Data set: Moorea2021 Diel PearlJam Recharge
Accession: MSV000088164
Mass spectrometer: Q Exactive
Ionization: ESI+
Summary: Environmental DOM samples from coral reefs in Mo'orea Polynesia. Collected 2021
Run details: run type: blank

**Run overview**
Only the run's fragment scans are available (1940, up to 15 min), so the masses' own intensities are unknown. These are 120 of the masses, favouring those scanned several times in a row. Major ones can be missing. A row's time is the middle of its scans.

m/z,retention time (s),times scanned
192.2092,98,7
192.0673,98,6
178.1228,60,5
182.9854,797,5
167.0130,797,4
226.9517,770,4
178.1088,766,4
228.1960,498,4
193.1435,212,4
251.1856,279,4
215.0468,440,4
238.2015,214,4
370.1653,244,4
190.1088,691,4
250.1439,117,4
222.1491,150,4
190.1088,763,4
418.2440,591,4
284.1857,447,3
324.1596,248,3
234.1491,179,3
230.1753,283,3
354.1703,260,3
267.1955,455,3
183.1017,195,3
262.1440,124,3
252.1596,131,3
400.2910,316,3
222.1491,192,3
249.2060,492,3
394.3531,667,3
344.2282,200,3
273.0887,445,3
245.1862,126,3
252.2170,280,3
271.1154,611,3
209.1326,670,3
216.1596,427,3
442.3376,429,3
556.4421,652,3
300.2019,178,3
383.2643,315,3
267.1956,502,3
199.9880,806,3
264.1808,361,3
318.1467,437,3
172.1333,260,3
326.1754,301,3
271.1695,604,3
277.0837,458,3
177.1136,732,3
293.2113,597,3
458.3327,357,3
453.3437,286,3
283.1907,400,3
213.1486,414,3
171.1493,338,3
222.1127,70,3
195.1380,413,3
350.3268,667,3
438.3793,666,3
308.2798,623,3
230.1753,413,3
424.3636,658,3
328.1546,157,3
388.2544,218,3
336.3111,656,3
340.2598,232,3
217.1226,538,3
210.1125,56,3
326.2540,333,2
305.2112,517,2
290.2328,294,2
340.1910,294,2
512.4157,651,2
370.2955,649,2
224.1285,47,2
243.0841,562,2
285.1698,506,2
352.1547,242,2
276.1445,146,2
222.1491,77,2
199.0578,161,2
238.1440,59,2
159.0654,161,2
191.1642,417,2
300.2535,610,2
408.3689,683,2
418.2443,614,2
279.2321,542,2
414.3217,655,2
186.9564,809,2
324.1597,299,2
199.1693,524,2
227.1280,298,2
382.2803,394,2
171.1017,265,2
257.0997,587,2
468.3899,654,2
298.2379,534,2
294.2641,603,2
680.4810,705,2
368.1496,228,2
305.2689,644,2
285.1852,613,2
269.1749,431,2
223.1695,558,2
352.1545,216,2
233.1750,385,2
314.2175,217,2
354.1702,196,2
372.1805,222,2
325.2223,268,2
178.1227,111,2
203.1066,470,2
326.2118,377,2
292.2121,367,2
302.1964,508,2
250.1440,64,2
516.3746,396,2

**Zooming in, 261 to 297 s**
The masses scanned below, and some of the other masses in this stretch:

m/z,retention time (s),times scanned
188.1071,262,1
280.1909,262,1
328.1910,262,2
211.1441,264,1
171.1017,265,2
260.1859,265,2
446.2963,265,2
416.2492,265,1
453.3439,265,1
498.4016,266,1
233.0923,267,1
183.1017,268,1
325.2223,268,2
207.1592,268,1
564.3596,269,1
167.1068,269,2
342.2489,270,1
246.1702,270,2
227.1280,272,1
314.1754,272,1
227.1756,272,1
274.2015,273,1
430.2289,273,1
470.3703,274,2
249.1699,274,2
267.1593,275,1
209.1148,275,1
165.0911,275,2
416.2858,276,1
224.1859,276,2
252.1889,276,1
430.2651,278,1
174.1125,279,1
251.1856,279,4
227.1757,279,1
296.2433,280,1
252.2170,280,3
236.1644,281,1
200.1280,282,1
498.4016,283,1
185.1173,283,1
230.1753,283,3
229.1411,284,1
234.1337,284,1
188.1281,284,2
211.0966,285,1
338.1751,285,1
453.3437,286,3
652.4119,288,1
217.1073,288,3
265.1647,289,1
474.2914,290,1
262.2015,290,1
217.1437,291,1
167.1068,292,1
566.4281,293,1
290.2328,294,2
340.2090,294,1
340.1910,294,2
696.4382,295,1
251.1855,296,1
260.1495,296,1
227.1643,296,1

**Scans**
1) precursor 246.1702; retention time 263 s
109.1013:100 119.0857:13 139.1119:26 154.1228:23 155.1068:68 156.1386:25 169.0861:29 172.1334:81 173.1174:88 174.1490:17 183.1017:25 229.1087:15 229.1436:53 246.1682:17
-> Composition C12H24NO4+; not identified further. Confidence 1.00.
Peak formulas, by exact mass: 109.1013 C8H13+; 119.0857 C9H11+; 139.1119 C9H15O+; 154.1228 C9H16NO+ (loss of C3H8O3); 155.1068 C9H15O2+ (loss of C3H9NO2); 156.1386 C9H18NO+ (loss of C3H6O3); 169.0861 C9H13O3+; 172.1334 C9H18NO2+ (loss of C3H6O2); 173.1174 C9H17O3+ (loss of C3H7NO); 174.1490 C9H20NO2+ (loss of C3H4O2); 183.1017 C10H15O3+; 229.1436 C12H21O4+ (loss of NH3); 246.1682 C12H24NO4+ precursor

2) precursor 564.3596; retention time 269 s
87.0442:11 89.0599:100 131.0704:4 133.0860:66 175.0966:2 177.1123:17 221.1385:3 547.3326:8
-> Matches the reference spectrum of dodecaethylene glycol. Formula C24H50O13, ion [M+NH4]+, structure C(COCCOCCOCCO)OCCOCCOCCOCCOCCOCCOCCOCCO.
Peak formulas, by exact mass: 87.0442 C4H7O2+; 89.0599 C4H9O2+ (*CCOCCO); 131.0704 C6H11O3+; 133.0860 C6H13O3+ (*CCOCCOCCO); 175.0966 C8H15O4+; 177.1123 C8H17O4+ (*CCOCCOCCOCCO); 221.1385 C10H21O5+ (*CCOCCOCCOCCOCCO); 547.3326 C24H51O13+ (loss of NH3)

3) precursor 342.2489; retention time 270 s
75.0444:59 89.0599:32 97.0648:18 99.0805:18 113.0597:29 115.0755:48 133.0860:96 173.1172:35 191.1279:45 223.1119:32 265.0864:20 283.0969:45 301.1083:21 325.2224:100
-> Likely formula C15H32O7 ([M+NH4]+, ion C15H36NO7+). Confidence 0.96.
Ranked candidates for C15H32O7 [M+NH4]+: CC(O)COCC(COCC(C)OCC(C)O)OCC(C)O: 0.11; not listed: 0.89
Peak formulas, by exact mass: 75.0444 C3H7O2+; 89.0599 C4H9O2+; 97.0648 C6H9O+; 99.0805 C6H11O+; 113.0597 C6H9O2+; 115.0755 C6H11O2+; 133.0860 C6H13O3+; 173.1172 C9H17O3+; 325.2224 C15H33O7+ (loss of NH3)

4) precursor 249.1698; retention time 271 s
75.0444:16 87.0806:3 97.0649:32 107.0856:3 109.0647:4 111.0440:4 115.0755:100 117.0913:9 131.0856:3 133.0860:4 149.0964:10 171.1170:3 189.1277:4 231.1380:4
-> Composition C12H25O5+; not identified further. Confidence 1.00.
Peak formulas, by exact mass: 75.0444 C3H7O2+; 97.0649 C6H9O+; 115.0755 C6H11O2+; 117.0913 C6H13O2+; 133.0860 C6H13O3+; 149.0964 C10H13O+

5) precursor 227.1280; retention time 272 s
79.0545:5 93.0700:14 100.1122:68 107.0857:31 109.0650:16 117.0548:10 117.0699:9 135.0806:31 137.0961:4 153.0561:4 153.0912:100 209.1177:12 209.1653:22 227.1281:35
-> Likely formula C12H18O4 ([M+H]+, ion C12H19O4+). Confidence 0.96.
Peak formulas, by exact mass: 79.0545 C6H7+; 93.0700 C7H9+; 107.0857 C8H11+; 109.0650 C7H9O+; 117.0548 C5H9O3+; 117.0699 C9H9+; 135.0806 C9H11O+ (loss of C3H8O3); 153.0912 C9H13O2+ (loss of C3H6O2); 209.1177 C12H17O3+ (loss of H2O); 227.1281 C12H19O4+ precursor

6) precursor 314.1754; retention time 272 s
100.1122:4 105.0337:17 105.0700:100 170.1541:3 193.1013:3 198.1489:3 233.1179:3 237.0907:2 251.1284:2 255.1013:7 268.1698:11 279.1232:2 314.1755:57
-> Composition C19H24NO3+; not identified further. Confidence 1.00.
Peak formulas, by exact mass: 105.0337 C7H5O+; 105.0700 C8H9+; 255.1013 C16H15O3+ (loss of C3H9N); 268.1698 C18H22NO+ (loss of CH2O2); 314.1755 C19H24NO3+ precursor

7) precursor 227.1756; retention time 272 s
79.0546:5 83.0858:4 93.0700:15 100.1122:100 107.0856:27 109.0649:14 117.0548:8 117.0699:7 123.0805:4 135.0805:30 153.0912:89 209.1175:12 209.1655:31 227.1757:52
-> Composition C12H23N2O2+; not identified further. Confidence 0.97.
Peak formulas, by exact mass: 79.0546 C6H7+; 93.0700 C7H9+; 100.1122 C6H14N+; 107.0856 C8H11+; 109.0649 C7H9O+; 117.0699 C9H9+; 135.0805 C9H11O+; 153.0912 C9H13O2+ (loss of C3H10N2); 209.1655 C12H21N2O+ (loss of H2O); 227.1757 C12H23N2O2+ precursor

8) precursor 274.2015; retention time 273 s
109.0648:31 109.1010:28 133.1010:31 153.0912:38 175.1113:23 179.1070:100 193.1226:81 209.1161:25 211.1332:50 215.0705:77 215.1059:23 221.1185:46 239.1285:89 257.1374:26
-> Composition C14H28NO4+; not identified further. Confidence 0.99.
Peak formulas, by exact mass: 109.0648 C7H9O+; 109.1010 C8H13+; 133.1010 C10H13+; 175.1113 C12H15O+; 179.1070 C11H15O2+; 193.1226 C12H17O2+; 211.1332 C12H19O3+

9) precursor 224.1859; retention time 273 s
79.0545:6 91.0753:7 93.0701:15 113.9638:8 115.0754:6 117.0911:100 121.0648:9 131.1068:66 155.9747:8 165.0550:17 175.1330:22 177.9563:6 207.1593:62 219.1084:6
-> Likely formula C10H22O4 ([M+NH4]+, ion C10H26NO4+). Confidence 0.98.
Peak formulas, by exact mass: 79.0545 C6H7+; 91.0753 C4H11O2+; 93.0701 C7H9+; 115.0754 C6H11O2+; 117.0911 C6H13O2+; 131.1068 C7H15O2+; 175.1330 C9H19O3+; 207.1593 C10H23O4+ (loss of NH3)

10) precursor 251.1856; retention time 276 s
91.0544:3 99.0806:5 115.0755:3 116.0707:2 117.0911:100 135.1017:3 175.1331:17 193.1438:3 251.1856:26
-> Composition C12H27O5+; not identified further. Confidence 1.00.
Peak formulas, by exact mass: 99.0806 C6H11O+; 117.0911 C6H13O2+; 175.1331 C9H19O3+ (loss of C3H8O2); 251.1856 C12H27O5+ precursor

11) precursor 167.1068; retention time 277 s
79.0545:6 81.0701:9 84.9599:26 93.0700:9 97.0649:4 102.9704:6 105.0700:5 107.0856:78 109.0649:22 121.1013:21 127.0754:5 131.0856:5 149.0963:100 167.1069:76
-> Composition C10H15O2+; not identified further. Confidence 1.00.
Peak formulas, by exact mass: 79.0545 C6H7+ (loss of C4H8O2); 81.0701 C6H9+ (loss of C4H6O2); 93.0700 C7H9+ (loss of C3H6O2); 97.0649 C6H9O+ (loss of C4H6O); 105.0700 C8H9+ (loss of C2H6O2); 107.0856 C8H11+ (loss of C2H4O2); 109.0649 C7H9O+ (loss of C3H6O); 121.1013 C9H13+ (loss of CH2O2); 127.0754 C7H11O2+ (loss of C3H4); 131.0856 C10H11+ (loss of 2 H2O); 149.0963 C10H13O+ (loss of H2O); 167.1069 C10H15O2+ precursor

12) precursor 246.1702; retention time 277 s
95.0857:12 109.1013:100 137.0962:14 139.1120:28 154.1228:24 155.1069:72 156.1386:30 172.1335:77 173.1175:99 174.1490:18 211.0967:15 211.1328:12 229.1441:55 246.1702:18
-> Composition C12H24NO4+; not identified further. Confidence 1.00.
Peak formulas, by exact mass: 95.0857 C7H11+; 109.1013 C8H13+; 137.0962 C9H13O+; 139.1120 C9H15O+; 154.1228 C9H16NO+ (loss of C3H8O3); 155.1069 C9H15O2+ (loss of C3H9NO2); 156.1386 C9H18NO+ (loss of C3H6O3); 172.1335 C9H18NO2+ (loss of C3H6O2); 173.1175 C9H17O3+ (loss of C3H7NO); 174.1490 C9H20NO2+ (loss of C3H4O2); 211.1328 C12H19O3+ (loss of H2O + NH3); 229.1441 C12H21O4+ (loss of NH3); 246.1702 C12H24NO4+ precursor

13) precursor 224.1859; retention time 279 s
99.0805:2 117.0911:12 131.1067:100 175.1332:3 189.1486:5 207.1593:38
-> Likely formula C10H22O4 ([M+NH4]+, ion C10H26NO4+). Confidence 0.99.
Ranked candidates for C10H22O4 [M+NH4]+: COCC(C)OCC(C)OCC(C)O: 0.08; 3-[3-(3-methoxypropoxy)propoxy]propan-1-ol, COCCCOCCCOCCCO: 0.07; 1-[1-(2-methoxypropoxy)propan-2-yloxy]propan-2-ol, COC(C)COCC(C)OCC(C)O: 0.07; 1-[2-(2-methoxypropoxy)propoxy]propan-2-ol, COC(C)COC(C)COCC(C)O: 0.03; not listed: 0.75
Peak formulas, by exact mass: 117.0911 C6H13O2+; 131.1067 C7H15O2+; 189.1486 C10H21O3+ (loss of H2O + NH3); 207.1593 C10H23O4+ (loss of NH3)

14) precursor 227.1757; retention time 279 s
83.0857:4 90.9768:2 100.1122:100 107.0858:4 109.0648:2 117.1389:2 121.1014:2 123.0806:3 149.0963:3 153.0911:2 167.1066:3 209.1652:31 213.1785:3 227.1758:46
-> Composition C12H23N2O2+; not identified further. Confidence 1.00.
Peak formulas, by exact mass: 83.0857 C6H11+; 100.1122 C6H14N+; 209.1652 C12H21N2O+ (loss of H2O); 227.1758 C12H23N2O2+ precursor

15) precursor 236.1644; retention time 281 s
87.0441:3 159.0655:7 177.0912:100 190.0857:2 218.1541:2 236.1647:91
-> Composition C14H22NO2+; not identified further. Confidence 0.96.
Peak formulas, by exact mass: 177.0912 C11H13O2+ (loss of C3H9N); 236.1647 C14H22NO2+ precursor

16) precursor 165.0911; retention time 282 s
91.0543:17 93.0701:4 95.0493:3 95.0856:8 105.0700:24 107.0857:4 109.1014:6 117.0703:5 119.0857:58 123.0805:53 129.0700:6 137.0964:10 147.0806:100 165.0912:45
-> Composition C10H13O2+; not identified further. Confidence 1.00.
Peak formulas, by exact mass: 91.0543 C7H7+ (loss of C3H6O2); 93.0701 C7H9+ (loss of C3H4O2); 95.0856 C7H11+ (loss of C3H2O2); 105.0700 C8H9+ (loss of C2H4O2); 109.1014 C8H13+ (loss of C2O2); 117.0703 C9H9+ (loss of CH4O2); 119.0857 C9H11+ (loss of CH2O2); 123.0805 C8H11O+ (loss of C2H2O); 129.0700 C10H9+ (loss of 2 H2O); 137.0964 C9H13O+ (loss of CO); 147.0806 C10H11O+ (loss of H2O); 165.0912 C10H13O2+ precursor

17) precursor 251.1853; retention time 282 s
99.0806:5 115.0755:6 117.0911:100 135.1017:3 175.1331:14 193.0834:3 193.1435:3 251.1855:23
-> Composition C12H27O5+; not identified further. Confidence 1.00.
Peak formulas, by exact mass: 99.0806 C6H11O+; 115.0755 C6H11O2+; 117.0911 C6H13O2+; 175.1331 C9H19O3+ (loss of C3H8O2); 251.1855 C12H27O5+ precursor

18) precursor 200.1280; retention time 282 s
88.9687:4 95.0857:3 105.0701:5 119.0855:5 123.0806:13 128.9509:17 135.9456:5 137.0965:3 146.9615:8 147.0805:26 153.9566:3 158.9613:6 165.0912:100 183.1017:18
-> Likely formula C10H14O3 ([M+NH4]+, ion C10H18NO3+). Confidence 0.92.
Peak formulas, by exact mass: 105.0701 C8H9+; 119.0855 C9H11+; 123.0806 C8H11O+ (loss of C2H7NO2); 147.0805 C10H11O+ (loss of 2 H2O + NH3); 165.0912 C10H13O2+ (loss of H2O + NH3); 183.1017 C10H15O3+ (loss of NH3)

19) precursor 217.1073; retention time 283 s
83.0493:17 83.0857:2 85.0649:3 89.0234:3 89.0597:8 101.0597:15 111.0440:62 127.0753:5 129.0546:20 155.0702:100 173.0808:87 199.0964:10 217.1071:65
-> Composition C10H17O5+; not identified further. Confidence 0.99.
Peak formulas, by exact mass: 83.0493 C5H7O+; 89.0597 C4H9O2+; 101.0597 C5H9O2+; 111.0440 C6H7O2+; 127.0753 C7H11O2+ (loss of C3H6O3); 129.0546 C6H9O3+ (loss of C4H8O2); 155.0702 C8H11O3+ (loss of C2H6O2); 173.0808 C8H13O4+ (loss of C2H4O); 199.0964 C10H15O4+ (loss of H2O); 217.1071 C10H17O5+ precursor

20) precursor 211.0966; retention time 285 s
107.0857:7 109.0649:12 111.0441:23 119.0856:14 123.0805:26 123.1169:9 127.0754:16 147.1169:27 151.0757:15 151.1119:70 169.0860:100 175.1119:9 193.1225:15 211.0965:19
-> Composition C11H15O4+; not identified further. Confidence 1.00.
Peak formulas, by exact mass: 107.0857 C8H11+; 109.0649 C7H9O+; 111.0441 C6H7O2+; 119.0856 C9H11+ (loss of C2H4O4); 123.0805 C8H11O+ (loss of C3H4O3); 123.1169 C9H15+ (loss of C2O4); 127.0754 C7H11O2+ (loss of C4H4O2); 151.0757 C9H11O2+ (loss of C2H4O2); 169.0860 C9H13O3+ (loss of C2H2O); 211.0965 C11H15O4+ precursor

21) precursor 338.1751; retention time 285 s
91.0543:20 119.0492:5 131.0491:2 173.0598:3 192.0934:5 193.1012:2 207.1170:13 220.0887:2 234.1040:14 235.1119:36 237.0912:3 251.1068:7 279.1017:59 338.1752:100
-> Composition C21H24NO3+; not identified further. Confidence 1.00.
Peak formulas, by exact mass: 91.0543 C7H7+; 119.0492 C8H7O+; 173.0598 C11H9O2+; 207.1170 C16H15+; 234.1040 C17H14O+•; 235.1119 C17H15O+; 237.0912 C16H13O2+; 251.1068 C17H15O2+ (loss of C4H9NO); 279.1017 C18H15O3+ (loss of C3H9N); 338.1752 C21H24NO3+ precursor

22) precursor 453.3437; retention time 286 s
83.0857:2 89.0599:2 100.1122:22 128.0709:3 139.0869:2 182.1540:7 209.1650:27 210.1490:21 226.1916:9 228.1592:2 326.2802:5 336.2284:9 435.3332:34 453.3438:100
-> Composition C24H45N4O4+; not identified further. Confidence 1.00. Class: Lactams.
Peak formulas, by exact mass: 83.0857 C6H11+; 100.1122 C6H14N+; 128.0709 C6H10NO2+; 139.0869 C7H11N2O+; 182.1540 C11H20NO+; 209.1650 C12H21N2O+; 210.1490 C12H20NO2+; 226.1916 C12H24N3O+; 228.1592 C12H22NO3+; 326.2802 C18H36N3O2+; 336.2284 C18H30N3O3+; 435.3332 C24H43N4O3+ (loss of H2O); 453.3438 C24H45N4O4+ precursor

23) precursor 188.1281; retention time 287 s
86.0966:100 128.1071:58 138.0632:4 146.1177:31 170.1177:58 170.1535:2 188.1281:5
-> Likely formula C9H17NO3 ([M+H]+, ion C9H18NO3+). Confidence 0.98.
Peak formulas, by exact mass: 86.0966 C5H12N+; 128.1071 C7H14NO+ (loss of C2H4O2); 146.1177 C7H16NO2+ (loss of C2H2O); 170.1177 C9H16NO2+ (loss of H2O); 188.1281 C9H18NO3+ precursor

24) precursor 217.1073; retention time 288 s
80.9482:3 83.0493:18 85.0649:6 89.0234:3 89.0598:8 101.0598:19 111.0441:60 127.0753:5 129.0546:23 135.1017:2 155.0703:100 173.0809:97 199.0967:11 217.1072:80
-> Composition C10H17O5+; not identified further. Confidence 0.99.
Peak formulas, by exact mass: 83.0493 C5H7O+; 85.0649 C5H9O+; 89.0598 C4H9O2+; 101.0598 C5H9O2+; 111.0441 C6H7O2+; 127.0753 C7H11O2+ (loss of C3H6O3); 129.0546 C6H9O3+ (loss of C4H8O2); 155.0703 C8H11O3+ (loss of C2H6O2); 173.0809 C8H13O4+ (loss of C2H4O); 199.0967 C10H15O4+ (loss of H2O); 217.1072 C10H17O5+ precursor

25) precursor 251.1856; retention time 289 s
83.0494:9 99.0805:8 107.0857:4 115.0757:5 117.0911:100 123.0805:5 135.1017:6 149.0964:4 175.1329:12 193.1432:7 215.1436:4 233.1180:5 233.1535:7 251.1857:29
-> Likely formula C12H26O5 ([M+H]+, ion C12H27O5+). Confidence 0.97.
Ranked candidates for C12H26O5 [M+H]+: Tetrapropylene glycol, CC(O)COC(C)COC(C)COC(C)CO: 0.16; 3-[3-[3-(3-hydroxypropoxy)propoxy]propoxy]propan-1-ol, OCCCOCCCOCCCOCCCO: 0.07; CC(O)COC(C)COCC(C)OCC(C)O: 0.06; CC(O)COCC(C)OC(C)COCC(C)O: 0.04; not listed: 0.67
Peak formulas, by exact mass: 83.0494 C5H7O+; 99.0805 C6H11O+; 115.0757 C6H11O2+; 117.0911 C6H13O2+; 123.0805 C8H11O+; 135.1017 C6H15O3+; 175.1329 C9H19O3+ (loss of C3H8O2); 193.1432 C9H21O4+ (loss of C3H6O); 251.1857 C12H27O5+ precursor

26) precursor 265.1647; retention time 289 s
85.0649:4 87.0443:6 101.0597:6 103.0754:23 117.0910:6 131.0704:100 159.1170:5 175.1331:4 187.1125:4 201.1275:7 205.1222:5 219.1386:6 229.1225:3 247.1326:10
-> Likely formula C12H24O6 ([M+H]+, ion C12H25O6+). Confidence 0.73.
Ranked candidates for C12H24O6 [M+H]+: 18-Crown-6, C1COCCOCCOCCOCCOCCO1: 0.19; CC(O)COC(C)COC(C)COC(C)C(=O)O (in silico): 0.04; 2-[2-(2-hydroxypropoxy)propoxy]propyl 2-hydroxypropanoate, CC(O)COC(C)COC(C)COC(=O)C(C)O: 0.03; not listed: 0.74
Peak formulas, by exact mass: 87.0443 C4H7O2+; 101.0597 C5H9O2+; 103.0754 C5H11O2+; 117.0910 C6H13O2+; 131.0704 C6H11O3+

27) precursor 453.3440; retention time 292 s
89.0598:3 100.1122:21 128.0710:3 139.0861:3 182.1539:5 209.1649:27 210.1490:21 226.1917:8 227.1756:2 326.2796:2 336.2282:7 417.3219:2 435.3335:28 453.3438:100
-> Composition C24H45N4O4+; not identified further. Confidence 1.00.
Peak formulas, by exact mass: 100.1122 C6H14N+; 128.0710 C6H10NO2+; 139.0861 C7H11N2O+; 182.1539 C11H20NO+; 209.1649 C12H21N2O+; 210.1490 C12H20NO2+; 226.1917 C12H24N3O+; 227.1756 C12H23N2O2+; 326.2796 C18H36N3O2+; 336.2282 C18H30N3O3+; 417.3219 C24H41N4O2+ (loss of 2 H2O); 435.3335 C24H43N4O3+ (loss of H2O); 453.3438 C24H45N4O4+ precursor

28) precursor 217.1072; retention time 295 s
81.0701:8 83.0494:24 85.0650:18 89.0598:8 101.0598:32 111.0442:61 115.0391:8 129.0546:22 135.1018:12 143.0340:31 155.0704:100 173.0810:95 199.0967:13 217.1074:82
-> Composition C10H17O5+; not identified further. Confidence 0.99.
Peak formulas, by exact mass: 81.0701 C6H9+; 83.0494 C5H7O+; 85.0650 C5H9O+; 89.0598 C4H9O2+; 101.0598 C5H9O2+; 111.0442 C6H7O2+; 115.0391 C5H7O3+; 129.0546 C6H9O3+ (loss of C4H8O2); 135.1018 C6H15O3+ (loss of C4H2O2); 143.0340 C6H7O4+ (loss of C4H10O); 155.0704 C8H11O3+ (loss of C2H6O2); 173.0810 C8H13O4+ (loss of C2H4O); 199.0967 C10H15O4+ (loss of H2O); 217.1074 C10H17O5+ precursor

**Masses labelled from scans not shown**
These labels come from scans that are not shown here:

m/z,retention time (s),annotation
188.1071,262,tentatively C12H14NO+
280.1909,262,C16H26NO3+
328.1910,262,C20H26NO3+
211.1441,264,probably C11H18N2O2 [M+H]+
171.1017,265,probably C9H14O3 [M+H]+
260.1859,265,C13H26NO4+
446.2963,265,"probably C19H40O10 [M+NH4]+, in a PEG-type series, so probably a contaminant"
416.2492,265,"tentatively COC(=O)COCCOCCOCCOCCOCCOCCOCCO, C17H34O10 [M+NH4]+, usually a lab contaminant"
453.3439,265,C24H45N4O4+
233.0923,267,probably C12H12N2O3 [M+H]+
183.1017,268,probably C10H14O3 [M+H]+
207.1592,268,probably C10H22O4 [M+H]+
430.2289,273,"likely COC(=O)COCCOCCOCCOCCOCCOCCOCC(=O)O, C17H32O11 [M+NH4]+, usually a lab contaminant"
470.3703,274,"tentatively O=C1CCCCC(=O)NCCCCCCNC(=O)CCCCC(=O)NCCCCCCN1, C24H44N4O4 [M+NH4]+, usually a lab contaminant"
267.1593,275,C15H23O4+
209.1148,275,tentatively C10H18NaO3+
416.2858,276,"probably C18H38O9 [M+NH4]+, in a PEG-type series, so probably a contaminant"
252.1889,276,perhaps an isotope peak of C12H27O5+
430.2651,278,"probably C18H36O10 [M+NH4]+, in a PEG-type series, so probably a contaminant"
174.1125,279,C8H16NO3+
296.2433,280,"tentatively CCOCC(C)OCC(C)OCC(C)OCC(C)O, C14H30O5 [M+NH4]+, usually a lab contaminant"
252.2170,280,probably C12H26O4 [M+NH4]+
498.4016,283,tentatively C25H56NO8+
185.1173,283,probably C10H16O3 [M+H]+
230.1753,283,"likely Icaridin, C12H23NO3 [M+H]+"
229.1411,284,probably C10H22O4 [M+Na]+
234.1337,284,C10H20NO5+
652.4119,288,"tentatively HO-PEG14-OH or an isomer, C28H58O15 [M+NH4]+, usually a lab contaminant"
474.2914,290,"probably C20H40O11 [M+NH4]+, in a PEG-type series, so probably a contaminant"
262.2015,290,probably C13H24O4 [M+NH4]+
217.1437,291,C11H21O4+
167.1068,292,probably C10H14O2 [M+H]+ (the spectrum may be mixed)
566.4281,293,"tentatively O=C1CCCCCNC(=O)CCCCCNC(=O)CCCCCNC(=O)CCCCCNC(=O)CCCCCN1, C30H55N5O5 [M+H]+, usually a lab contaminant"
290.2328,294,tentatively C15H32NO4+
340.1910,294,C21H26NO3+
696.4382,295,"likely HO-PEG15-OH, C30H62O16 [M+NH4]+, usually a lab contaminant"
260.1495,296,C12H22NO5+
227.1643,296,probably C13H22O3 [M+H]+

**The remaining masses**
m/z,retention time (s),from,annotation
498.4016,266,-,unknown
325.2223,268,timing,probably [M+H]+ of the molecule that gives 342.2489 (C15H32O7)
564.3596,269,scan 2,"putatively dodecaethylene glycol, C24H50O13 [M+NH4]+, usually a lab contaminant"
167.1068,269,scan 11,C10H15O2+
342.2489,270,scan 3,probably C15H32O7 [M+NH4]+
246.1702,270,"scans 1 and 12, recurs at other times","C12H24NO4+ (perhaps background, or a peak's tail)"
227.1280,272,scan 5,probably C12H18O4 [M+H]+
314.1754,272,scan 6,C19H24NO3+
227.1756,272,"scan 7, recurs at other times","C12H23N2O2+ (perhaps background, or a peak's tail)"
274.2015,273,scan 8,C14H28NO4+
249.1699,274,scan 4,C12H25O5+
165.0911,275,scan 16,C10H13O2+
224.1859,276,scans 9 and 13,probably C10H22O4 [M+NH4]+
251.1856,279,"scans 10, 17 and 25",probably C12H26O5 [M+H]+
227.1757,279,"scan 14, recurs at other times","C12H23N2O2+ (perhaps background, or a peak's tail)"
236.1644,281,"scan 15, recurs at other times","C14H22NO2+ (perhaps background, or a peak's tail)"
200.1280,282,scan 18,probably C10H14O3 [M+NH4]+
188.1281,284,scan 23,probably C9H17NO3 [M+H]+
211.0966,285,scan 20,C11H15O4+
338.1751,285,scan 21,C21H24NO3+
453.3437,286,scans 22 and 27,C24H45N4O4+
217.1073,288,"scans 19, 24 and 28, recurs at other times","C10H17O5+ (perhaps background, or a peak's tail)"
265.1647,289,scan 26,probably C12H24O6 [M+H]+
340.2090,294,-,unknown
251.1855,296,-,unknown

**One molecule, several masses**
- At 270 s, 2 masses probably come from one molecule, C15H32O7: 342.2489 [M+NH4]+ and 325.2223 [M+H]+.